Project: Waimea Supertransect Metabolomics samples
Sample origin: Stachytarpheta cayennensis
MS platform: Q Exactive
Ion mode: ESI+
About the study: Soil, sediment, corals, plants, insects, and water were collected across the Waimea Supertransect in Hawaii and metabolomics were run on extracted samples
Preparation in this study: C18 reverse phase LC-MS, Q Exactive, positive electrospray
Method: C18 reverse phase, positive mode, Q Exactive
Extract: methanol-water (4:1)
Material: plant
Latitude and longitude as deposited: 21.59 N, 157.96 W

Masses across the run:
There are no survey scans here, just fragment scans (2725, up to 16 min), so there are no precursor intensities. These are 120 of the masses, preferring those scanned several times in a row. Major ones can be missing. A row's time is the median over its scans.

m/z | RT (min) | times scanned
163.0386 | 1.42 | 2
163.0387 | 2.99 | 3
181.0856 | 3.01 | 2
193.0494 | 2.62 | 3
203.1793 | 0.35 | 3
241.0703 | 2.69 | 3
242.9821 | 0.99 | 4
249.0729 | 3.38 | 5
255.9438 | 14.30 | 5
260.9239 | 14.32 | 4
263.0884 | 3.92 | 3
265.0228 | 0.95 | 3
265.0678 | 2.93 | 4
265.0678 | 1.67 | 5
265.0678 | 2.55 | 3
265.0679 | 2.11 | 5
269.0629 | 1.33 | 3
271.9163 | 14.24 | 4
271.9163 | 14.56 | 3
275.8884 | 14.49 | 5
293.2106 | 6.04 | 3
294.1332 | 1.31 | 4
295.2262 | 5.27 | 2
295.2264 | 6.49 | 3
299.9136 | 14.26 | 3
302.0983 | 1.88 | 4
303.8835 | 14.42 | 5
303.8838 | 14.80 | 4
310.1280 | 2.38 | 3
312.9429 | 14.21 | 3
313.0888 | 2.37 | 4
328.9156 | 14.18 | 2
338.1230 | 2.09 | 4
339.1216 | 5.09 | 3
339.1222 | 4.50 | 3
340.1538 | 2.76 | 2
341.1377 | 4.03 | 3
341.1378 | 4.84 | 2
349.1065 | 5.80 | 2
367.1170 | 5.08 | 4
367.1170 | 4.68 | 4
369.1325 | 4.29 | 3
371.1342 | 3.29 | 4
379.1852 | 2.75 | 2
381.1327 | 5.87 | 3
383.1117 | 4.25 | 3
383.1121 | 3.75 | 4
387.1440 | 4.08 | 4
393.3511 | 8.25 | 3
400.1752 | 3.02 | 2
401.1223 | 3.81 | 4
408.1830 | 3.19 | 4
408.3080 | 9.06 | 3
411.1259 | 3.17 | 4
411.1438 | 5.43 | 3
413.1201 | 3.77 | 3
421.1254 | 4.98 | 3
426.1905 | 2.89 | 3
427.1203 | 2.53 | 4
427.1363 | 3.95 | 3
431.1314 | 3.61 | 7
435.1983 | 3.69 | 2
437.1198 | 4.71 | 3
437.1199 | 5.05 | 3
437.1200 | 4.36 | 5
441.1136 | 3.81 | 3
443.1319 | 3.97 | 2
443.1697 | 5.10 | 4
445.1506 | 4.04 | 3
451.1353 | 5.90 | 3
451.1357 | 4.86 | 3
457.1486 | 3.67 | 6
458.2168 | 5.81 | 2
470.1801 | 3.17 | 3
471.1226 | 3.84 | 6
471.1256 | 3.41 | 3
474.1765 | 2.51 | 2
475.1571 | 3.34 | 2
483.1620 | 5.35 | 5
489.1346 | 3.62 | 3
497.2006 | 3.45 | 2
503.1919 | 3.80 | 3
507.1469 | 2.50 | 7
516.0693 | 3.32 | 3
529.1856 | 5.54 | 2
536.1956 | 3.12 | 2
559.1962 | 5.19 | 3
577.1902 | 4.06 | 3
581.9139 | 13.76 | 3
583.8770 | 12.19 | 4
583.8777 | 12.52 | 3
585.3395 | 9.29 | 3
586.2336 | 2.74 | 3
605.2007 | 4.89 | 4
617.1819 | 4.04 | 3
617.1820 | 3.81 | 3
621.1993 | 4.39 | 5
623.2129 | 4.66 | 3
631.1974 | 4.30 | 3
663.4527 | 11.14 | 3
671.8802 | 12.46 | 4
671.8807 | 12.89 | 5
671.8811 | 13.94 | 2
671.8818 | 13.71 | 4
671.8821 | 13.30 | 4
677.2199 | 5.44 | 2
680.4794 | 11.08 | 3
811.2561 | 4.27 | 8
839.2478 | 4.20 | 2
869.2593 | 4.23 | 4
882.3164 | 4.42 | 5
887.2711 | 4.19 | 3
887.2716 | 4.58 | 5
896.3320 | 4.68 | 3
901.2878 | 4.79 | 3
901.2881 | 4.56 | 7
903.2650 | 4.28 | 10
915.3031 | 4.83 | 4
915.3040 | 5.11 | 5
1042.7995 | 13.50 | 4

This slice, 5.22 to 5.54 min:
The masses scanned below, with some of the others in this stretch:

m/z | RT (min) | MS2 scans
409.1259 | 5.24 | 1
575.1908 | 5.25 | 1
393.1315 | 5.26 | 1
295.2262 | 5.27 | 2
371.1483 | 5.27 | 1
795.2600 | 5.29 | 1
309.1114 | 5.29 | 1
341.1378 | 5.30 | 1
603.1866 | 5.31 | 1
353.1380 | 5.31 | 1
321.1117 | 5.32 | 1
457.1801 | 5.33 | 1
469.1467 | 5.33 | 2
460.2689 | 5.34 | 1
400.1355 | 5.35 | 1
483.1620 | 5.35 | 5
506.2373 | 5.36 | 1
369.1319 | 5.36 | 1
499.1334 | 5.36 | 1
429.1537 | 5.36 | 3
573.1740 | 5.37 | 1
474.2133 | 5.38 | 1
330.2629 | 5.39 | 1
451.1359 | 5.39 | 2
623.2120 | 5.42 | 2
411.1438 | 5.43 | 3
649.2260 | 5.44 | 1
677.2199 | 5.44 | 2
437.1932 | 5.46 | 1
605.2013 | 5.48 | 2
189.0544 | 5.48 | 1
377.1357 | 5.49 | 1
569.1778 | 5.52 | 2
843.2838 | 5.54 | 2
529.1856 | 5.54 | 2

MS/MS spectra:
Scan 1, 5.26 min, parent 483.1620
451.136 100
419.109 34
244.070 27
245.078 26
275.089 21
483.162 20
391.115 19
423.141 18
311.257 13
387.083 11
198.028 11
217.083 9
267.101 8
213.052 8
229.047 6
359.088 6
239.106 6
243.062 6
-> Likely formula C24H28O9 ([M+Na]+, ion C24H28NaO9+).
Annotated peaks: 198.028: C10H7NaO3+•; 213.052: C11H10NaO3+; 217.083: C11H14NaO3+; 229.047: C11H10NaO4+; 239.106: C16H15O2+; 243.062: C12H12NaO4+; 244.070: C12H13NaO4+•; 245.078: C12H14NaO4+; 267.101: C17H15O3+; 275.089: C13H16NaO5+; 391.115: C21H20NaO6+ (loss of C3H8O3); 423.141: C22H24NaO7+ (loss of C2H4O2); 451.136: C23H24NaO8+ (loss of CH4O); 483.162: C24H28NaO9+ (precursor)

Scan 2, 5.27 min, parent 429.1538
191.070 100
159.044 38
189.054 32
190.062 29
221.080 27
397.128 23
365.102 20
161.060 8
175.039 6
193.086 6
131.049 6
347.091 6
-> Likely formula C23H24O8 ([M+H]+, ion C23H25O8+).
Candidates for C23H24O8 [M+H]+, with the chance of each: 18% COC(=O)C=Cc1ccc(OCOc2ccc(C=CC(=O)OC)cc2OC)c(OC)c1; 7% COC(=O)C=Cc1cc(OC)c2c(c1)C(C(=O)OC)C(c1ccc(OC)c(OC)c1)O2; 75% not listed
Annotated peaks: 131.049: C9H7O+; 159.044: C10H7O2+; 161.060: C10H9O2+; 175.039: C10H7O3+; 189.054: C11H9O3+; 190.062: C11H10O3+•; 191.070: C11H11O3+; 193.086: C11H13O3+; 221.080: C12H13O4+; 365.102: C21H17O6+; 397.128: C22H21O7+ (loss of CH4O)

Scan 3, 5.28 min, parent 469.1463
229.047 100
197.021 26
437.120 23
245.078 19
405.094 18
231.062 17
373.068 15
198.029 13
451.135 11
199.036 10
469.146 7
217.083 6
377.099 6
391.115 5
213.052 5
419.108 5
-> Tentative composition C23H26NaO9+. Possibly formed in the source.
Annotated peaks: 197.021: C10H6NaO3+; 198.029: C10H7NaO3+•; 199.036: C10H8NaO3+; 213.052: C11H10NaO3+; 217.083: C11H14NaO3+; 229.047: C11H10NaO4+; 231.062: C11H12NaO4+; 245.078: C12H14NaO4+; 391.115: C21H20NaO6+ (loss of C2H6O3); 437.120: C22H22NaO8+ (loss of CH4O); 469.146: C23H26NaO9+ (precursor)

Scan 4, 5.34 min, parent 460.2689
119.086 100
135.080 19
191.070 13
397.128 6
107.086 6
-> Tentative composition C26H38NO6+. This scan alone may not settle the call.
Annotated peaks: 107.086: C8H11+; 119.086: C9H11+; 135.080: C9H11O+; 191.070: C11H11O3+

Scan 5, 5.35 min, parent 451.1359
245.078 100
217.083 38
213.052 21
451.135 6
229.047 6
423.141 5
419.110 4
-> Likely formula C23H24O8 ([M+Na]+, ion C23H24NaO8+).
Annotated peaks: 213.052: C11H10NaO3+; 217.083: C11H14NaO3+; 229.047: C11H10NaO4+; 245.078: C12H14NaO4+; 419.110: C22H20NaO7+ (loss of CH4O); 423.141: C22H24NaO7+ (loss of CO); 451.135: C23H24NaO8+ (precursor)

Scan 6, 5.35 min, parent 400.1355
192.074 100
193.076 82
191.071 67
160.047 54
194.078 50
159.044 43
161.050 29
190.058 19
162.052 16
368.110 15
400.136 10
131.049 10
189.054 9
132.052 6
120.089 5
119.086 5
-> Losses from the precursor: CH4O to 368.110. Low-mass fragments fit 119.086 C9H11+.

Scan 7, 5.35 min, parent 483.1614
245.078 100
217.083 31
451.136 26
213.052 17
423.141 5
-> Tentative composition C24H28NaO9+.
Candidates for C24H28O9 [M+Na]+, with the chance of each: 36% COC(=O)C=CC1=CC2C(=O)C(OC)(OC)C1C(C(=O)OC)C2c1ccc(OC)c(OC)c1; 64% not listed
Annotated peaks: 213.052: C11H10NaO3+; 217.083: C11H14NaO3+; 245.078: C12H14NaO4+; 423.141: C22H24NaO7+ (loss of C2H4O2); 451.136: C23H24NaO8+ (loss of CH4O)

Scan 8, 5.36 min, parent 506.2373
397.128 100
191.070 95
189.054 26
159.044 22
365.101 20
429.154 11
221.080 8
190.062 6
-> Likely formula C26H32O9 ([M+NH4]+, ion C26H36NO9+).
Annotated peaks: 159.044: C10H7O2+; 189.054: C11H9O3+; 191.070: C11H11O3+; 221.080: C12H13O4+

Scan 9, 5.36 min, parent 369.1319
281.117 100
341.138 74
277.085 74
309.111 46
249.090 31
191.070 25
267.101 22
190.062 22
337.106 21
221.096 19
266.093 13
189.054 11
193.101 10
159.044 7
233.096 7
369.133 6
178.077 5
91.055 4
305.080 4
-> The ion is C21H21O6+.
Annotated peaks: 91.055: C7H7+; 159.044: C10H7O2+; 189.054: C11H9O3+; 190.062: C11H10O3+•; 191.070: C11H11O3+; 193.101: C15H13+; 221.096: C16H13O+; 233.096: C17H13O+; 249.090: C17H13O2+; 266.093: C17H14O3+•; 267.101: C17H15O3+; 277.085: C18H13O3+ (loss of C3H8O3); 281.117: C18H17O3+ (loss of C3H4O3); 369.133: C21H21O6+ (precursor)

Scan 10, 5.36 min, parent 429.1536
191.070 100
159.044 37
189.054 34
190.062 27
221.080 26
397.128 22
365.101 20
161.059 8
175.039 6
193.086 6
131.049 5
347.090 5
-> Likely formula C23H24O8 ([M+H]+, ion C23H25O8+).
Candidates for C23H24O8 [M+H]+, with the chance of each: 18% COC(=O)C=Cc1ccc(OCOc2ccc(C=CC(=O)OC)cc2OC)c(OC)c1; 7% COC(=O)C=Cc1cc(OC)c2c(c1)C(C(=O)OC)C(c1ccc(OC)c(OC)c1)O2; 75% not listed
Annotated peaks: 131.049: C9H7O+; 159.044: C10H7O2+; 161.059: C10H9O2+; 175.039: C10H7O3+; 189.054: C11H9O3+; 190.062: C11H10O3+•; 191.070: C11H11O3+; 193.086: C11H13O3+; 221.080: C12H13O4+; 365.101: C21H17O6+; 397.128: C22H21O7+ (loss of CH4O)

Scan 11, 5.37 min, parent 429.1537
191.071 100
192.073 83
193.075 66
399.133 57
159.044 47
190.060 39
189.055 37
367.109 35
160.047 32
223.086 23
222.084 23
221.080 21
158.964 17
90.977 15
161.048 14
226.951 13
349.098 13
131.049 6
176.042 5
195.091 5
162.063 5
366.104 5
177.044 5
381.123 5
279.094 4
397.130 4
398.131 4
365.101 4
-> The ion is C23H25O8+. This scan alone may not settle the call. Much of the strong signal is not assigned to this ion.

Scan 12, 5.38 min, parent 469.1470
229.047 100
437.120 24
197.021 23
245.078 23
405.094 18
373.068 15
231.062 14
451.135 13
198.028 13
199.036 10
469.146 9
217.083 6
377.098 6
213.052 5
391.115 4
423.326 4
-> Tentative composition C23H26NaO9+. Another ion of the same compound would help confirm this.
Annotated peaks: 197.021: C10H6NaO3+; 198.028: C10H7NaO3+•; 199.036: C10H8NaO3+; 213.052: C11H10NaO3+; 229.047: C11H10NaO4+; 231.062: C11H12NaO4+; 245.078: C12H14NaO4+; 391.115: C21H20NaO6+ (loss of C2H6O3); 451.135: C23H24NaO8+ (loss of H2O); 469.146: C23H26NaO9+ (precursor)

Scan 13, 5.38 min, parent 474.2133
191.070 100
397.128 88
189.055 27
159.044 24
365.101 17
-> Tentatively CCOC(=O)C=Cc1ccc(OCOc2ccc(C=CC(=O)OCC)cc2OC)c(OC)c1 or a related isomer (C25H28O8, [M+NH4]+). Class: Cinnamic acids and derivatives.
Annotated peaks: 159.044: C10H7O2+; 189.055: C11H9O3+; 191.070: C11H11O3+; 397.128: C22H21O7+

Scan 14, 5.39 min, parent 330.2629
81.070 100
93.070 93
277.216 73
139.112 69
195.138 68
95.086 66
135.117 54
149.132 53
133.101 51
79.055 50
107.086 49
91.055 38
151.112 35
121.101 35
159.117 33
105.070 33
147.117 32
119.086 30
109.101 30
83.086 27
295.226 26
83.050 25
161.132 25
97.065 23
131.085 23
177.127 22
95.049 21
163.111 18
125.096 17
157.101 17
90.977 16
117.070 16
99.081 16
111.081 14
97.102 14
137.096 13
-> Likely formula C18H32O4 ([M+NH4]+, ion C18H36NO4+).
Annotated peaks: 79.055: C6H7+; 81.070: C6H9+; 83.050: C5H7O+; 83.086: C6H11+; 91.055: C7H7+; 93.070: C7H9+; 95.049: C6H7O+; 95.086: C7H11+; 97.065: C6H9O+; 97.102: C7H13+; 99.081: C6H11O+; 105.070: C8H9+; 107.086: C8H11+; 109.101: C8H13+; 111.081: C7H11O+; 117.070: C9H9+; 119.086: C9H11+; 121.101: C9H13+; 125.096: C8H13O+; 131.085: C10H11+; 133.101: C10H13+; 135.117: C10H15+; 137.096: C9H13O+; 139.112: C9H15O+; 147.117: C11H15+; 149.132: C11H17+; 151.112: C10H15O+; 157.101: C12H13+; 159.117: C12H15+; 161.132: C12H17+; 163.111: C11H15O+; 177.127: C12H17O+; 277.216: C18H29O2+ (loss of 2 H2O + NH3)

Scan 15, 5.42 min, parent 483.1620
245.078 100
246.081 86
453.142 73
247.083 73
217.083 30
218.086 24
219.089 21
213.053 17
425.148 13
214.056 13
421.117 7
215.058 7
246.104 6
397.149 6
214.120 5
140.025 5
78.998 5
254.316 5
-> Tentative composition C24H28NaO9+. This scan alone may not settle the call. Much of the strong signal is not assigned to this ion.

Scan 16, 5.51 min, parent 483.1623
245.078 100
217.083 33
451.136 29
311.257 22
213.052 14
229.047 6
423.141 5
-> Tentative composition C24H28NaO9+.
Candidates for C24H28O9 [M+Na]+, with the chance of each: 36% COC(=O)C=CC1=CC2C(=O)C(OC)(OC)C1C(C(=O)OC)C2c1ccc(OC)c(OC)c1; 64% not listed
Annotated peaks: 213.052: C11H10NaO3+; 217.083: C11H14NaO3+; 229.047: C11H10NaO4+; 245.078: C12H14NaO4+; 423.141: C22H24NaO7+ (loss of C2H4O2); 451.136: C23H24NaO8+ (loss of CH4O)

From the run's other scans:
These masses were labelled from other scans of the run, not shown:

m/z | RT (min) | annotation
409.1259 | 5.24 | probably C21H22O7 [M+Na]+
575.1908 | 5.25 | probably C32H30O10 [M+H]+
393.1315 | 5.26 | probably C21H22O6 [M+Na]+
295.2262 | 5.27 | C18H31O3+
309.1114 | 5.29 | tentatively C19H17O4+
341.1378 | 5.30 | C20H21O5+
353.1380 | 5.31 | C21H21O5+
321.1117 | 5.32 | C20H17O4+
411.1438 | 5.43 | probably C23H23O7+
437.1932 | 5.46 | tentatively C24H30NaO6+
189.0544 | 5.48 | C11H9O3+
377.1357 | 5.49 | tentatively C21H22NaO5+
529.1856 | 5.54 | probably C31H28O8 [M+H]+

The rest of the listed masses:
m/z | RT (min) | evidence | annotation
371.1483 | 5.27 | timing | probably [M+H]+ of the molecule that gives 393.1315 (C21H22O6)
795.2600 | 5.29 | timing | probably [2M+Na]+ of the molecule that gives 409.1259 (C21H22O7)
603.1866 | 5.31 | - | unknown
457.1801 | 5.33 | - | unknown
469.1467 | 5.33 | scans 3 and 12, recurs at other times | tentatively C23H26NaO9+ (perhaps background, or a peak's tail)
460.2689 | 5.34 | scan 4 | tentatively C26H38NO6+
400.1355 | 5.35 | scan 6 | unknown
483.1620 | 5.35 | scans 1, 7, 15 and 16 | probably C24H28O9 [M+Na]+
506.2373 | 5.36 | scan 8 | probably C26H32O9 [M+NH4]+
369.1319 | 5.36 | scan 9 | C21H21O6+
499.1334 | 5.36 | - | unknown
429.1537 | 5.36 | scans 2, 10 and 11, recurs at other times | probably C23H24O8 [M+H]+ (perhaps background, or a peak's tail)
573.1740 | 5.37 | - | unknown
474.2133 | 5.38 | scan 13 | tentatively CCOC(=O)C=Cc1ccc(OCOc2ccc(C=CC(=O)OCC)cc2OC)c(OC)c1 or an isomer, C25H28O8 [M+NH4]+
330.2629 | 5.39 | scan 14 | probably C18H32O4 [M+NH4]+
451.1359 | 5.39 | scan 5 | probably C23H24O8 [M+Na]+
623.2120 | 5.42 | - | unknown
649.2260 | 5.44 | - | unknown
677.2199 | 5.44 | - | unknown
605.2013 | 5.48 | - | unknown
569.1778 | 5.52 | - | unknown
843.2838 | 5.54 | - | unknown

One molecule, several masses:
- At 5.24 min, 2 masses probably come from one molecule, C21H22O7: 409.1259 [M+Na]+ and 795.2600 [2M+Na]+.
- At 5.26 min, 2 masses probably come from one molecule, C21H22O6: 393.1315 [M+Na]+ and 371.1483 [M+H]+.